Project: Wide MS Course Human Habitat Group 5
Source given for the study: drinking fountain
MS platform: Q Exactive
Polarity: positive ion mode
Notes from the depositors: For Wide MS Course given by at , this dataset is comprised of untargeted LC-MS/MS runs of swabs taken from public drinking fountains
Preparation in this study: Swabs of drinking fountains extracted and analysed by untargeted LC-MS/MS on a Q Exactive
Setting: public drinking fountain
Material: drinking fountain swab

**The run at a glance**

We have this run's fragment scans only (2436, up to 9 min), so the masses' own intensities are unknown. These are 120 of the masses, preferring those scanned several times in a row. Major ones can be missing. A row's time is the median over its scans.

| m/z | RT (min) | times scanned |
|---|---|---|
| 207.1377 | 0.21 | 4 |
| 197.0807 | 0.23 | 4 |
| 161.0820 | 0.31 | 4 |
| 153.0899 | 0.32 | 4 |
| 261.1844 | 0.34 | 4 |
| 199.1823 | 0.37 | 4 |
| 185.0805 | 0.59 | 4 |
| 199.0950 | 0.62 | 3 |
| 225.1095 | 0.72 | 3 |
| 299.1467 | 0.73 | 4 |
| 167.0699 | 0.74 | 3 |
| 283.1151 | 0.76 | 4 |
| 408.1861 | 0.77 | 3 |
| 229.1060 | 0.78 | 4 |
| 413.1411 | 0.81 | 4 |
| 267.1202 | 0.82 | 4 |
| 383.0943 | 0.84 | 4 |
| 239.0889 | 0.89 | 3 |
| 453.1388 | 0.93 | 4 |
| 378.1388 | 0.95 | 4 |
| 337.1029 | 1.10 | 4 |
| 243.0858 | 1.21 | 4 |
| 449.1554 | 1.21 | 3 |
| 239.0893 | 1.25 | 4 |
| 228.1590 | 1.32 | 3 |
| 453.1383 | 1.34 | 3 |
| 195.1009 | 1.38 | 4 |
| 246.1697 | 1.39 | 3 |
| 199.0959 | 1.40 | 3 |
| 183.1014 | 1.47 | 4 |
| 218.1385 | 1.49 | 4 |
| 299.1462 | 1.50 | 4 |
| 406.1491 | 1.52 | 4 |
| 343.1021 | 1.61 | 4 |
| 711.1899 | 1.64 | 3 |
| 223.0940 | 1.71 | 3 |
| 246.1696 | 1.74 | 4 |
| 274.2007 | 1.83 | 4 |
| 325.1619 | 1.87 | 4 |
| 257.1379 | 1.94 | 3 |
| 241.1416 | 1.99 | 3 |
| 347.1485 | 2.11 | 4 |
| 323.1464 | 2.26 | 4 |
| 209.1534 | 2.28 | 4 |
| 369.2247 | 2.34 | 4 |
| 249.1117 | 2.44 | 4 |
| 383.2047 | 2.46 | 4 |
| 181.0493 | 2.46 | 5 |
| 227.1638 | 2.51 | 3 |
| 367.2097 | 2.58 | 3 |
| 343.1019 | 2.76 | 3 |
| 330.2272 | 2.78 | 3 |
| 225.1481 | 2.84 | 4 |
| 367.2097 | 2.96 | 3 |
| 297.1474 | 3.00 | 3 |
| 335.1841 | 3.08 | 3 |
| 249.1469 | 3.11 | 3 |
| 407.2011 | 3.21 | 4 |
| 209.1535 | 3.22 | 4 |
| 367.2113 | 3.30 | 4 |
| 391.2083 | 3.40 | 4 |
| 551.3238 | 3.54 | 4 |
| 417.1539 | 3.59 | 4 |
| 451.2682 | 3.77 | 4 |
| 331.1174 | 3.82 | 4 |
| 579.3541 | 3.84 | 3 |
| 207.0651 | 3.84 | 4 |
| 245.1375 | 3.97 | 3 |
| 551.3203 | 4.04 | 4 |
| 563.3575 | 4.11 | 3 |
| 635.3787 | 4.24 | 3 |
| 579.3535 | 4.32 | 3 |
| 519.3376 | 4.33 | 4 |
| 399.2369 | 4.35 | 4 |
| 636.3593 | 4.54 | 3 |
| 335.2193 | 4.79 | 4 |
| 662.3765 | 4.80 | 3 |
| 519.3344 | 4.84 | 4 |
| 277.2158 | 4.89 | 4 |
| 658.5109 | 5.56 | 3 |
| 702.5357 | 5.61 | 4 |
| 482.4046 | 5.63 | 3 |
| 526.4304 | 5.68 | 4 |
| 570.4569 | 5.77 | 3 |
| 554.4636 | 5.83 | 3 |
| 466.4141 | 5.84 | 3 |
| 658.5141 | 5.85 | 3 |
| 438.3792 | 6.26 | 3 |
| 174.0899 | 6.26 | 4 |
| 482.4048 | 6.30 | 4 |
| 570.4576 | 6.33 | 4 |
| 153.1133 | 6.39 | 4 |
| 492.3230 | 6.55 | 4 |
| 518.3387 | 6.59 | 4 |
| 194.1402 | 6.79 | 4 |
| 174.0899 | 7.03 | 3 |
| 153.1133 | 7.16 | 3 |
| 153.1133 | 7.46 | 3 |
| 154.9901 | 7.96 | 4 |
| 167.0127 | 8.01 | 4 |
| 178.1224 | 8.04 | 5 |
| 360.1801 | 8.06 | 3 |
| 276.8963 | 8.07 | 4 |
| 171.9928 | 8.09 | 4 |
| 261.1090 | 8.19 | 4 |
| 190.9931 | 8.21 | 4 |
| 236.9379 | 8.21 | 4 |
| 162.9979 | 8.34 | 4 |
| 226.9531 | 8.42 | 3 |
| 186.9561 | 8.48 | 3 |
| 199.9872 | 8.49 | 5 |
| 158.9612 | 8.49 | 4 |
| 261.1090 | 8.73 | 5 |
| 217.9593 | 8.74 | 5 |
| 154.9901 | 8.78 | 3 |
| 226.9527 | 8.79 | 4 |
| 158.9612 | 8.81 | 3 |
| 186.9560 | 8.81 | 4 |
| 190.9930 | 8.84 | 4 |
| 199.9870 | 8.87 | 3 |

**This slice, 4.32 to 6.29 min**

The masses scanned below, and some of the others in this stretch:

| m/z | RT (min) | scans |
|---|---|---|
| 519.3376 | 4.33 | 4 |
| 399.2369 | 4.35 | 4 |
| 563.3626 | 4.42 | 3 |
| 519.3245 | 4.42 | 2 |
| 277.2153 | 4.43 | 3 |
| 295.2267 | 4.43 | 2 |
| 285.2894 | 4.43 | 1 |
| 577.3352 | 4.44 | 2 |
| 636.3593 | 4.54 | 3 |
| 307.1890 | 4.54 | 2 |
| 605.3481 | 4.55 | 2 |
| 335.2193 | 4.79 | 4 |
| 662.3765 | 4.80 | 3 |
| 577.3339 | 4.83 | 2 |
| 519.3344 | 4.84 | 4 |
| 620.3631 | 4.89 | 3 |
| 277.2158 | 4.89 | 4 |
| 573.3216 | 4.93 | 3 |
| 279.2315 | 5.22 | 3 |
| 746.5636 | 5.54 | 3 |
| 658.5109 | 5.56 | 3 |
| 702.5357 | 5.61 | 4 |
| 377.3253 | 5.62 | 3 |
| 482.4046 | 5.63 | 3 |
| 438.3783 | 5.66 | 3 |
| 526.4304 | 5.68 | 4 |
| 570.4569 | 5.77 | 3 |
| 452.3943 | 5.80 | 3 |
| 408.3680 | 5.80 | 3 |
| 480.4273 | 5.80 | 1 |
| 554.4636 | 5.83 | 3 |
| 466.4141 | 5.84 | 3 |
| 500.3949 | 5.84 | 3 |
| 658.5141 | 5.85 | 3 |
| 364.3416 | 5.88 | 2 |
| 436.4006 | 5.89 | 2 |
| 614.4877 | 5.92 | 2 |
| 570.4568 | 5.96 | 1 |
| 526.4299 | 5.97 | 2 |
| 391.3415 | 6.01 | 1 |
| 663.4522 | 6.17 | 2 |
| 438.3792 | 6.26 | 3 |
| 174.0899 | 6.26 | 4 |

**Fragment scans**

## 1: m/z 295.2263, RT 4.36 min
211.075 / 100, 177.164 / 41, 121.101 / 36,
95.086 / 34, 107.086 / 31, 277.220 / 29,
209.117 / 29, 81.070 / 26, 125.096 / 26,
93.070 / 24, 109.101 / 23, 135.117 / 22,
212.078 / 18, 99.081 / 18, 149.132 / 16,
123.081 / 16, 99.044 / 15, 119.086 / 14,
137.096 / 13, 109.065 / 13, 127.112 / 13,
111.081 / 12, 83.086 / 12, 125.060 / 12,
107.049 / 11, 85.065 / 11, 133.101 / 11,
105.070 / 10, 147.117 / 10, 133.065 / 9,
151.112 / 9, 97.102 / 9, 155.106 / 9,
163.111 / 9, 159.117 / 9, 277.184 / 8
C18H31O3+; most likely C18H30O3 as [M+H]+. No structure assigned. (p = 0.97).
Peak formulas, by exact mass: 209.117 = C12H17O3+ loss of C6H14 | 177.164 = C13H21+ | 163.111 = C11H15O+ | 159.117 = C12H15+ | 155.106 = C9H15O2+ | 151.112 = C10H15O+ | 149.132 = C11H17+ | 147.117 = C11H15+ | 137.096 = C9H13O+ | 135.117 = C10H15+ | 133.065 = C9H9O+ | 127.112 = C8H15O+ | 125.060 = C7H9O2+ | 119.086 = C9H11+ | 111.081 = C7H11O+ | 109.101 = C8H13+ | 109.065 = C7H9O+ | 107.086 = C8H11+ | 107.049 = C7H7O+ | 105.070 = C8H9+ | 99.081 = C6H11O+ | 99.044 = C5H7O2+ | 97.102 = C7H13+ | 95.086 = C7H11+ | 93.070 = C7H9+ | 85.065 = C5H9O+ | 83.086 = C6H11+ | 81.070 = C6H9+

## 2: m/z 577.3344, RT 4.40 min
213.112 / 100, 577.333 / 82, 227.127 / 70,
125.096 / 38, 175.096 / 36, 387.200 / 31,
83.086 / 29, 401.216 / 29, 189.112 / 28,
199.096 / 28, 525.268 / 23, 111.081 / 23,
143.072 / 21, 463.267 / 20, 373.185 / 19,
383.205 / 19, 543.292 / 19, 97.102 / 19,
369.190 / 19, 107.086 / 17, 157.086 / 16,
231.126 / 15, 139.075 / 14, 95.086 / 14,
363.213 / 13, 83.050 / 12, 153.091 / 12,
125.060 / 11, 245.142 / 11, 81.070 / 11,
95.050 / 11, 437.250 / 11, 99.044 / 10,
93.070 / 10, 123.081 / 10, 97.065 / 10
Tentative composition C27H54KO10+. Another ion of the same compound would help confirm this. (p = 0.65).
Peak formulas, by exact mass: 577.333 = precursor | 543.292 = C26H48KO9+ | 463.267 = C21H44KO8+ | 227.127 = C12H19O4+ | 213.112 = C11H17O4+ | 199.096 = C10H15O4+ | 189.112 = C9H17O4+ | 175.096 = C8H15O4+ | 157.086 = C8H13O3+ | 139.075 = C8H11O2+ | 125.060 = C7H9O2+ | 111.081 = C7H11O+ | 107.086 = C8H11+ | 99.044 = C5H7O2+ | 97.102 = C7H13+ | 97.065 = C6H9O+ | 95.086 = C7H11+ | 95.050 = C6H7O+ | 93.070 = C7H9+ | 83.086 = C6H11+ | 83.050 = C5H7O+ | 81.070 = C6H9+

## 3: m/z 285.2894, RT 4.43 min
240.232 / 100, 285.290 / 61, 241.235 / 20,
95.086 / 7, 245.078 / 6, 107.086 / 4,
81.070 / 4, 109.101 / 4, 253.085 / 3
Likely N-[3-(Dimethylamino)propyl]dodecanamide, CCCCCCCCCCCC(=O)NCCCN(C)C or a close isomer (C17H36N2O, [M+H]+). (p = 0.86).
Peak formulas, by exact mass: 285.290 = precursor | 240.232 = C15H30NO+ loss of C2H7N | 107.086 = C8H11+ | 95.086 = C7H11+

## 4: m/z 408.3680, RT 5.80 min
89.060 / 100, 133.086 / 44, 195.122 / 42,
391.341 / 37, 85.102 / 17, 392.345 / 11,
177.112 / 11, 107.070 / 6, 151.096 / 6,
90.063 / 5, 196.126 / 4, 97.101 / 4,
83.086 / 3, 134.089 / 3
Tentatively 2-[2-[2-(2-tetradecoxyethoxy)ethoxy]ethoxy]ethanol, CCCCCCCCCCCCCCOCCOCCOCCOCCO or a related isomer (C22H46O5, [M+NH4]+). (p = 0.69). Likely class: Organooxygen compounds.
Peak formulas, by exact mass: 391.341 = C22H47O5+ loss of NH3 | 195.122 = C8H19O5+ | 151.096 = C6H15O4+ | 107.070 = C4H11O3+ | 97.101 = C7H13+ | 85.102 = C6H13+

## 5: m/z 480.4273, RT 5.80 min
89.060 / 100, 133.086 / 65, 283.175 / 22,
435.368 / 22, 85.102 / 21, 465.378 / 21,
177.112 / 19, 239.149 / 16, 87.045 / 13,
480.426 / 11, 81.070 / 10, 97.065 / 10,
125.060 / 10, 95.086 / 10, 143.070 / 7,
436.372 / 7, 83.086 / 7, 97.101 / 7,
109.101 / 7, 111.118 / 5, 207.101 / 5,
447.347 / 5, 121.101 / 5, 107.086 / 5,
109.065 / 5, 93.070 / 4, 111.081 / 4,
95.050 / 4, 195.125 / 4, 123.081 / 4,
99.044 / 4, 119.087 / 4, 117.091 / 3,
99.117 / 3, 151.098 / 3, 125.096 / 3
Tentatively 2-[2-[2-[2-(2-hexadecoxyethoxy)ethoxy]ethoxy]ethoxy]ethanol, CCCCCCCCCCCCCCCCOCCOCCOCCOCCOCCO or a related isomer (C26H54O6, [M+NH4]+). (p = 0.54).
Peak formulas, by exact mass: 480.426 = precursor | 435.368 = C24H51O6+ loss of C2H7N | 239.149 = C10H23O6+ | 143.070 = C7H11O3+ | 125.060 = C7H9O2+ | 111.081 = C7H11O+ | 109.101 = C8H13+ | 109.065 = C7H9O+ | 107.086 = C8H11+ | 97.101 = C7H13+ | 97.065 = C6H9O+ | 95.086 = C7H11+ | 95.050 = C6H7O+ | 93.070 = C7H9+ | 87.045 = C4H7O2+ | 85.102 = C6H13+ | 83.086 = C6H11+ | 81.070 = C6H9+

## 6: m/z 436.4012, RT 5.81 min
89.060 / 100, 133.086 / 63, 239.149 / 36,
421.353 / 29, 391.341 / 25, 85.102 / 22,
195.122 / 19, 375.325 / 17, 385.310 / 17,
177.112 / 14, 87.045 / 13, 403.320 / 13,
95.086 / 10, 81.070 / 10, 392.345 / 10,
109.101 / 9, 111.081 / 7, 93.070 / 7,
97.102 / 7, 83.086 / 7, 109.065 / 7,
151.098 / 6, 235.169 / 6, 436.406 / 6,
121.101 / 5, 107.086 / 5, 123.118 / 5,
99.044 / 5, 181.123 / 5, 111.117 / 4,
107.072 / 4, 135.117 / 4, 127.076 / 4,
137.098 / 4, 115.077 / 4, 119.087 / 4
Tentative composition C24H54NO5+. A better scan would help confirm this. (p = 0.62).
Peak formulas, by exact mass: 391.341 = C22H47O5+ loss of C2H7N | 195.122 = C8H19O5+ | 181.123 = C11H17O2+ | 135.117 = C10H15+ | 127.076 = C7H11O2+ | 111.117 = C8H15+ | 111.081 = C7H11O+ | 109.101 = C8H13+ | 109.065 = C7H9O+ | 107.086 = C8H11+ | 99.044 = C5H7O2+ | 97.102 = C7H13+ | 95.086 = C7H11+ | 93.070 = C7H9+ | 87.045 = C4H7O2+ | 85.102 = C6H13+ | 83.086 = C6H11+ | 81.070 = C6H9+
Chance of each structure for C24H50O5 [M+NH4]+: 2-[2-[2-(2-hexadecoxyethoxy)ethoxy]ethoxy]ethanol, CCCCCCCCCCCCCCCCOCCOCCOCCOCCO (0.27) | something else (0.73)

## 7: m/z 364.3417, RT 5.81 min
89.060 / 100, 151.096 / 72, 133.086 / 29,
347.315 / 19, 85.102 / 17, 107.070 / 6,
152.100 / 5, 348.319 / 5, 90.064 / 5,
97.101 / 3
Tentatively 2-[2-(2-tetradecoxyethoxy)ethoxy]ethanol, CCCCCCCCCCCCCCOCCOCCOCCO or a related isomer (C20H42O4, [M+NH4]+). (p = 0.61). Likely class: Organooxygen compounds.
Peak formulas, by exact mass: 347.315 = C20H43O4+ loss of NH3 | 151.096 = C6H15O4+ | 107.070 = C4H11O3+ | 85.102 = C6H13+

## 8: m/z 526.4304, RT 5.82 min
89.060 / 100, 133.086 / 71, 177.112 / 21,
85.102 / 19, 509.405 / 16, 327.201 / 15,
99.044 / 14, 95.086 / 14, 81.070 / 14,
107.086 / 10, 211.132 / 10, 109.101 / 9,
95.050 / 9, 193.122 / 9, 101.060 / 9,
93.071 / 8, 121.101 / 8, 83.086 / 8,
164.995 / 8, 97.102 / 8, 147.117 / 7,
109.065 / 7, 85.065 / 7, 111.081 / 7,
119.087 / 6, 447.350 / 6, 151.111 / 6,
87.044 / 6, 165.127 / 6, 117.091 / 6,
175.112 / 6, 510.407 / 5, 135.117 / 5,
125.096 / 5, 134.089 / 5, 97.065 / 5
C27H60NO8+; most likely C27H56O8 as [M+NH4]+. No structure assigned. (p = 0.88). Likely class: Organooxygen compounds. A better scan would help confirm this.
Peak formulas, by exact mass: 509.405 = C27H57O8+ loss of NH3 | 327.201 = C14H31O8+ | 211.132 = C12H19O3+ | 193.122 = C12H17O2+ | 175.112 = C12H15O+ | 165.127 = C11H17O+ | 151.111 = C10H15O+ | 147.117 = C11H15+ | 135.117 = C10H15+ | 117.091 = C6H13O2+ | 111.081 = C7H11O+ | 109.101 = C8H13+ | 109.065 = C7H9O+ | 107.086 = C8H11+ | 101.060 = C5H9O2+ | 99.044 = C5H7O2+ | 97.102 = C7H13+ | 97.065 = C6H9O+ | 95.086 = C7H11+ | 95.050 = C6H7O+ | 87.044 = C4H7O2+ | 85.102 = C6H13+ | 85.065 = C5H9O+ | 83.086 = C6H11+ | 81.070 = C6H9+

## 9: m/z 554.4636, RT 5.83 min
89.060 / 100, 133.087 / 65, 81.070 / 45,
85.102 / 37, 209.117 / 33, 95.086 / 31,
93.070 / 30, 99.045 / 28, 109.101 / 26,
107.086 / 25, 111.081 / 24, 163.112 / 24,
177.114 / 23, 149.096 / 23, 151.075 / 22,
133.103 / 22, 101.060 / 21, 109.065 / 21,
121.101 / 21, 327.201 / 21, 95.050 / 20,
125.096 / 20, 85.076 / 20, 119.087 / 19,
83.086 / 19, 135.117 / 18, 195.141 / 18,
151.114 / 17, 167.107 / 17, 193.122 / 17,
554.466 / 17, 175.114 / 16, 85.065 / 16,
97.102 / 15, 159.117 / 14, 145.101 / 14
Composition C29H64NO8+; not identified further. A better scan would help confirm this. (p = 0.90).
Peak formulas, by exact mass: 554.466 = precursor | 327.201 = C14H31O8+ | 209.117 = C12H17O3+ | 193.122 = C12H17O2+ | 167.107 = C10H15O2+ | 163.112 = C11H15O+ | 159.117 = C12H15+ | 151.075 = C9H11O2+ | 145.101 = C11H13+ | 135.117 = C10H15+ | 111.081 = C7H11O+ | 109.101 = C8H13+ | 109.065 = C7H9O+ | 107.086 = C8H11+ | 101.060 = C5H9O2+ | 99.045 = C5H7O2+ | 97.102 = C7H13+ | 95.086 = C7H11+ | 95.050 = C6H7O+ | 93.070 = C7H9+ | 85.102 = C6H13+ | 85.065 = C5H9O+ | 83.086 = C6H11+ | 81.070 = C6H9+

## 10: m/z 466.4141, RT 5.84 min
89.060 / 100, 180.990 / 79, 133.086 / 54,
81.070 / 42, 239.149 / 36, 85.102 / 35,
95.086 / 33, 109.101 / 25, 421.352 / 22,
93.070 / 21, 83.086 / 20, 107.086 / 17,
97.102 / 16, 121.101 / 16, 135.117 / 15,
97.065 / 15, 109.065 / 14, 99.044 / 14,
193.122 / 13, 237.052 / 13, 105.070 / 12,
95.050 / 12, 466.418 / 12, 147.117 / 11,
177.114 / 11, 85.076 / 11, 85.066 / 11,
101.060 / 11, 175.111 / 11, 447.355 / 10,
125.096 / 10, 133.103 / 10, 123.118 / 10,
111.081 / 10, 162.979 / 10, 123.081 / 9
Fragments with one fitting formula: 147.117 C11H15+, 135.117 C10H15+, 111.081 C7H11O+, 109.101 C8H13+, 109.065 C7H9O+, 107.086 C8H11+, 105.070 C8H9+, 101.060 C5H9O2+, 99.044 C5H7O2+, 97.102 C7H13+, 97.065 C6H9O+, 95.086 C7H11+, 95.050 C6H7O+, 93.070 C7H9+, 89.060 C4H9O2+, 85.102 C6H13+, 85.076 C4H9N2+, 85.066 C5H9O+, 83.086 C6H11+, 81.070 C6H9+. Possible markers: 89.060 (polyethylene glycol unit).

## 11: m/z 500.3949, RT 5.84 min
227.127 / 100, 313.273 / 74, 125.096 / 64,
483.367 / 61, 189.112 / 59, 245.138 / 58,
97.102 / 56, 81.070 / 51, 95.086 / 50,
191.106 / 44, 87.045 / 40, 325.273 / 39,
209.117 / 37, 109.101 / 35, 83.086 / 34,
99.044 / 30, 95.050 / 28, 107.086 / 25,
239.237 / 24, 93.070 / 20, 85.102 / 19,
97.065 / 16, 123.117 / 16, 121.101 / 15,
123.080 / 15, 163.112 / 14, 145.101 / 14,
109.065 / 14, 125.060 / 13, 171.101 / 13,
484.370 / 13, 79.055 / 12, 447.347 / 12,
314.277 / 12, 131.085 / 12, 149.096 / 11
C28H54NO6+; most likely C28H50O6 as [M+NH4]+. No structure assigned. A better scan would help confirm this. (p = 0.71).
Peak formulas, by exact mass: 483.367 = C28H51O6+ loss of NH3 | 447.347 = C28H47O4+ loss of 2 H2O + NH3 | 325.273 = C20H37O3+ | 313.273 = C19H37O3+ | 245.138 = C12H21O5+ | 239.237 = C16H31O+ | 227.127 = C12H19O4+ | 209.117 = C12H17O3+ | 191.106 = C12H15O2+ | 189.112 = C9H17O4+ | 171.101 = C9H15O3+ | 163.112 = C11H15O+ | 145.101 = C11H13+ | 131.085 = C10H11+ | 125.060 = C7H9O2+ | 123.117 = C9H15+ | 109.101 = C8H13+ | 109.065 = C7H9O+ | 107.086 = C8H11+ | 99.044 = C5H7O2+ | 97.102 = C7H13+ | 97.065 = C6H9O+ | 95.086 = C7H11+ | 95.050 = C6H7O+ | 93.070 = C7H9+ | 87.045 = C4H7O2+ | 85.102 = C6H13+ | 83.086 = C6H11+ | 81.070 = C6H9+ | 79.055 = C6H7+

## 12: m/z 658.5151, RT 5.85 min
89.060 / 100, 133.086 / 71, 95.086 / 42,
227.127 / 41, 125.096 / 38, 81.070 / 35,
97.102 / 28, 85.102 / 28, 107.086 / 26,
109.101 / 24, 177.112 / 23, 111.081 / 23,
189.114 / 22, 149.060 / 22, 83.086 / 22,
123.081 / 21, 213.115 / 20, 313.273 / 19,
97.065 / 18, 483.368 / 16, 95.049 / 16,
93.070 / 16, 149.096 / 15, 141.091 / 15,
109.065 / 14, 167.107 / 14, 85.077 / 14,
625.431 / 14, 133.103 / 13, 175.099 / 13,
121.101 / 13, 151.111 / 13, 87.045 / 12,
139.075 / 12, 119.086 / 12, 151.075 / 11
Fragments with one fitting formula: 119.086 C9H11+, 111.081 C7H11O+, 109.101 C8H13+, 109.065 C7H9O+, 107.086 C8H11+, 97.102 C7H13+, 97.065 C6H9O+, 95.086 C7H11+, 95.049 C6H7O+, 93.070 C7H9+, 89.060 C4H9O2+, 87.045 C4H7O2+, 85.102 C6H13+, 85.077 C4H9N2+, 83.086 C6H11+, 81.070 C6H9+. Possible markers: 89.060 (polyethylene glycol unit).

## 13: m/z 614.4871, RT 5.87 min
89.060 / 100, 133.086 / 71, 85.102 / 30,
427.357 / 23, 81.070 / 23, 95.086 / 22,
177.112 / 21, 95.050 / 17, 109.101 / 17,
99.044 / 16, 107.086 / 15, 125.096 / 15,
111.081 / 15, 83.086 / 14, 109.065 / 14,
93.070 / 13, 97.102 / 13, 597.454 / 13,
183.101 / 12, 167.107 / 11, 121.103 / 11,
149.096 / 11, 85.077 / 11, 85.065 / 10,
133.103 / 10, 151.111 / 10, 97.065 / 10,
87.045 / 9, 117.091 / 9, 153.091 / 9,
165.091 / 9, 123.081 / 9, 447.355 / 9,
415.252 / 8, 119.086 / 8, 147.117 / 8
Fragments with one fitting formula: 147.117 C11H15+, 119.086 C9H11+, 117.091 C6H13O2+, 111.081 C7H11O+, 109.101 C8H13+, 109.065 C7H9O+, 107.086 C8H11+, 99.044 C5H7O2+, 97.102 C7H13+, 97.065 C6H9O+, 95.086 C7H11+, 95.050 C6H7O+, 93.070 C7H9+, 89.060 C4H9O2+, 87.045 C4H7O2+, 85.102 C6H13+, 85.077 C4H9N2+, 85.065 C5H9O+, 83.086 C6H11+, 81.070 C6H9+. Possible markers: 89.060 (polyethylene glycol unit).

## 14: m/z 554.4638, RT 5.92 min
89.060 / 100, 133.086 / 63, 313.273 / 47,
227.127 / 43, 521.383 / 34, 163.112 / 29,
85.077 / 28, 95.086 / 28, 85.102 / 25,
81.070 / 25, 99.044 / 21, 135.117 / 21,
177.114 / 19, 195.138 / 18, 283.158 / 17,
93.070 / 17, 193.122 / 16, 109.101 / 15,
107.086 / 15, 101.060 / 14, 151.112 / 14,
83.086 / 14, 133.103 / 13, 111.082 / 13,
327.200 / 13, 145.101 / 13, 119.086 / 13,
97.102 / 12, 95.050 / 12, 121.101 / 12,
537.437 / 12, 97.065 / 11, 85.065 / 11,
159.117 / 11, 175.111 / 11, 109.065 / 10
C29H64NO8+; most likely C29H60O8 as [M+NH4]+. No structure assigned. A better scan would help confirm this. (p = 0.78).
Peak formulas, by exact mass: 537.437 = C29H61O8+ loss of NH3 | 327.200 = C14H31O8+ | 227.127 = C12H19O4+ | 195.138 = C12H19O2+ | 193.122 = C12H17O2+ | 175.111 = C12H15O+ | 163.112 = C11H15O+ | 159.117 = C12H15+ | 151.112 = C10H15O+ | 145.101 = C11H13+ | 135.117 = C10H15+ | 119.086 = C9H11+ | 109.101 = C8H13+ | 109.065 = C7H9O+ | 107.086 = C8H11+ | 101.060 = C5H9O2+ | 99.044 = C5H7O2+ | 97.102 = C7H13+ | 97.065 = C6H9O+ | 95.086 = C7H11+ | 95.050 = C6H7O+ | 93.070 = C7H9+ | 85.102 = C6H13+ | 85.065 = C5H9O+ | 83.086 = C6H11+ | 81.070 = C6H9+
Chance of each structure for C29H60O8 [M+NH4]+: CCCCCCCCCCCCCCCOCCOCCOCCOCCOCCOCCOCCO (0.30) | CC(C)CCCC(C)CCCC(C)CCOCCOCCOCCOCCOCCOCCOCCO (0.03) | something else (0.67)

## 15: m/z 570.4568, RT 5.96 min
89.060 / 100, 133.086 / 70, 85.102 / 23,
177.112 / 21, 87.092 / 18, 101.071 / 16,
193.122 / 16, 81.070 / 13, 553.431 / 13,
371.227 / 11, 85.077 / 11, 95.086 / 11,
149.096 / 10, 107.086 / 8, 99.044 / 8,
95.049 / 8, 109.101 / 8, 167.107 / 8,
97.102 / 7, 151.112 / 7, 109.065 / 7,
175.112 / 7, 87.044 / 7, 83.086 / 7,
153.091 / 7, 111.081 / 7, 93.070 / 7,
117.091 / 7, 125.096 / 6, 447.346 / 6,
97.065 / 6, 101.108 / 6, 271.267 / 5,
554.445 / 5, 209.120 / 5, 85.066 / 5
C29H64NO9+; most likely C29H60O9 as [M+NH4]+. No structure assigned. (p = 0.89). Likely class: Organooxygen compounds.
Peak formulas, by exact mass: 553.431 = C29H61O9+ loss of NH3 | 371.227 = C16H35O9+ | 193.122 = C12H17O2+ | 177.112 = C8H17O4+ | 175.112 = C12H15O+ | 167.107 = C10H15O2+ | 151.112 = C10H15O+ | 117.091 = C6H13O2+ | 111.081 = C7H11O+ | 109.101 = C8H13+ | 109.065 = C7H9O+ | 107.086 = C8H11+ | 99.044 = C5H7O2+ | 97.102 = C7H13+ | 97.065 = C6H9O+ | 95.086 = C7H11+ | 95.049 = C6H7O+ | 93.070 = C7H9+ | 89.060 = C4H9O2+ | 87.044 = C4H7O2+ | 85.102 = C6H13+ | 83.086 = C6H11+ | 81.070 = C6H9+

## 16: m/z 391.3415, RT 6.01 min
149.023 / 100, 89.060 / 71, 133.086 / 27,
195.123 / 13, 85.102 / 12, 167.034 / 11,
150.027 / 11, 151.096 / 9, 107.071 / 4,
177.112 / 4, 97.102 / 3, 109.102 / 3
Composition C22H47O5+; not identified further. May be an in-source fragment. (p = 1.00).
Peak formulas, by exact mass: 195.123 = C8H19O5+ | 151.096 = C6H15O4+ | 107.071 = C4H11O3+ | 85.102 = C6H13+

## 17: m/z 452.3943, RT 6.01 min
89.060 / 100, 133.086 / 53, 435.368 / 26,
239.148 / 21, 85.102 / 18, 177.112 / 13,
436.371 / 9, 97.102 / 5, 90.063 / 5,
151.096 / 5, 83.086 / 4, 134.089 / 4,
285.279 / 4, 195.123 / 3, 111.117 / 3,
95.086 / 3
Tentatively CCCCCCCCCCCCCCOCCOCCOCCOCCOCCO or a related isomer (C24H50O6, [M+NH4]+). (p = 0.54). Likely class: Organooxygen compounds.
Peak formulas, by exact mass: 435.368 = C24H51O6+ loss of NH3 | 239.148 = C10H23O6+ | 151.096 = C6H15O4+ | 97.102 = C7H13+ | 85.102 = C6H13+ | 83.086 = C6H11+

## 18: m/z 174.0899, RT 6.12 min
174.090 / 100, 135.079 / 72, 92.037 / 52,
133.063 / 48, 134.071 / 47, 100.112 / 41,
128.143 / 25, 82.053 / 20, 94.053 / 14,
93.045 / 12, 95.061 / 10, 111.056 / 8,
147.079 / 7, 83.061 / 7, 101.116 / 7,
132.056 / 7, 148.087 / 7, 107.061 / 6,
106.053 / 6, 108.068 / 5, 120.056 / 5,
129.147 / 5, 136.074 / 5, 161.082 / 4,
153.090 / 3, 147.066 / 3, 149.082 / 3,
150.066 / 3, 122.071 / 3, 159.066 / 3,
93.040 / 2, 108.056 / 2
Neutral losses: HCN to 147.079. Fragments with one fitting formula: 134.071 C7H8N3+, 132.056 C7H6N3+, 120.056 C6H6N3+, 107.061 C6H7N2+, 95.061 C5H7N2+.

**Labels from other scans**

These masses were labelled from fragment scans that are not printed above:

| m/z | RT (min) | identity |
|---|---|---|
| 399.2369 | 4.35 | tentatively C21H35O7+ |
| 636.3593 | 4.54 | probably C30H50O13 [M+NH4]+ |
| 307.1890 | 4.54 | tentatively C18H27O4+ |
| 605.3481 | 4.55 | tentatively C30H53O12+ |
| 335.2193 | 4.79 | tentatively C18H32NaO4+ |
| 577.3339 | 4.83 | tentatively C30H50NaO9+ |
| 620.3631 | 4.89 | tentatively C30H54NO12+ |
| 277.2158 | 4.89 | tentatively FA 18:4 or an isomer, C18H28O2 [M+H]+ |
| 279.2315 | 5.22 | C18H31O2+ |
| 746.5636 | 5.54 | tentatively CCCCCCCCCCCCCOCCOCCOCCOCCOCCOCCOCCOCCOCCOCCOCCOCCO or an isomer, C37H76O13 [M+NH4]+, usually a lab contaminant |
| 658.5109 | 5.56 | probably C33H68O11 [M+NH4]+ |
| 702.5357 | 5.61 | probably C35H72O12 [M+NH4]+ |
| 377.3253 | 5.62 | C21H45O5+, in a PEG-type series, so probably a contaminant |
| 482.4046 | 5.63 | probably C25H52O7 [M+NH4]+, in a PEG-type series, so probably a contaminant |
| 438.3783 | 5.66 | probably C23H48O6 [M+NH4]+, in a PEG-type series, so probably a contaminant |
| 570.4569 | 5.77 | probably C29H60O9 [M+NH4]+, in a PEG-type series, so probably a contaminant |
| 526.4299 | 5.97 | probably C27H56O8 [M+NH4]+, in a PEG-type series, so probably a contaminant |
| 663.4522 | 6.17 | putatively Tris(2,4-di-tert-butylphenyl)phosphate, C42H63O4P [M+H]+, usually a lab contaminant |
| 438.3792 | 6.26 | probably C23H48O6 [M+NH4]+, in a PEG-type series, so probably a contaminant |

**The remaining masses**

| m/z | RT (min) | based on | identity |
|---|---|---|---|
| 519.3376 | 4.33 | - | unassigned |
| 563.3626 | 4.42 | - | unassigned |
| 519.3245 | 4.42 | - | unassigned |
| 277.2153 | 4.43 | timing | probably [M+H-H2O]+ of the molecule that gives 295.2267 (C18H30O3) |
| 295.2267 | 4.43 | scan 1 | probably C18H30O3 [M+H]+ |
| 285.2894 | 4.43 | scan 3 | likely N-[3-(Dimethylamino)propyl]dodecanamide or an isomer, C17H36N2O [M+H]+, usually a lab contaminant |
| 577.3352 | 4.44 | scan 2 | tentatively C27H54KO10+ |
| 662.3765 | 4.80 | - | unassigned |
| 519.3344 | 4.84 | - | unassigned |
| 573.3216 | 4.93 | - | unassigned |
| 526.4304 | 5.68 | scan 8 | probably C27H56O8 [M+NH4]+, in a PEG-type series, so probably a contaminant |
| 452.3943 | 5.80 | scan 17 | tentatively CCCCCCCCCCCCCCOCCOCCOCCOCCOCCO or an isomer, C24H50O6 [M+NH4]+, usually a lab contaminant |
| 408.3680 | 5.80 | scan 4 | tentatively 2-[2-[2-(2-tetradecoxyethoxy)ethoxy]ethoxy]ethanol or an isomer, C22H46O5 [M+NH4]+, usually a lab contaminant |
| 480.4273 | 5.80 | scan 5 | tentatively 2-[2-[2-[2-(2-hexadecoxyethoxy)ethoxy]ethoxy]ethoxy]ethanol or an isomer, C26H54O6 [M+NH4]+, usually a lab contaminant |
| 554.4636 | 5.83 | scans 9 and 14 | probably C29H60O8 [M+NH4]+, in a PEG-type series, so probably a contaminant |
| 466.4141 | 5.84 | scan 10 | unassigned |
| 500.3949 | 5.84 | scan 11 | probably C28H50O6 [M+NH4]+, in a PEG-type series, so probably a contaminant |
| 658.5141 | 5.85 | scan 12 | unassigned |
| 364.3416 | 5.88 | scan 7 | tentatively 2-[2-(2-tetradecoxyethoxy)ethoxy]ethanol or an isomer, C20H42O4 [M+NH4]+, usually a lab contaminant |
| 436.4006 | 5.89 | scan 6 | tentatively C24H54NO5+, in a PEG-type series, so probably a contaminant |
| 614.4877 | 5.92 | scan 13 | unassigned |
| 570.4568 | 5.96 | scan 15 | probably C29H60O9 [M+NH4]+, in a PEG-type series, so probably a contaminant |
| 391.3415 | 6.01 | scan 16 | C22H47O5+ |
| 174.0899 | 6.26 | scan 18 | unassigned |

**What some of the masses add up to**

- At 4.43 min, 2 masses probably come from one molecule, C18H30O3: 295.2267 [M+H]+ and 277.2153 [M+H-H2O]+.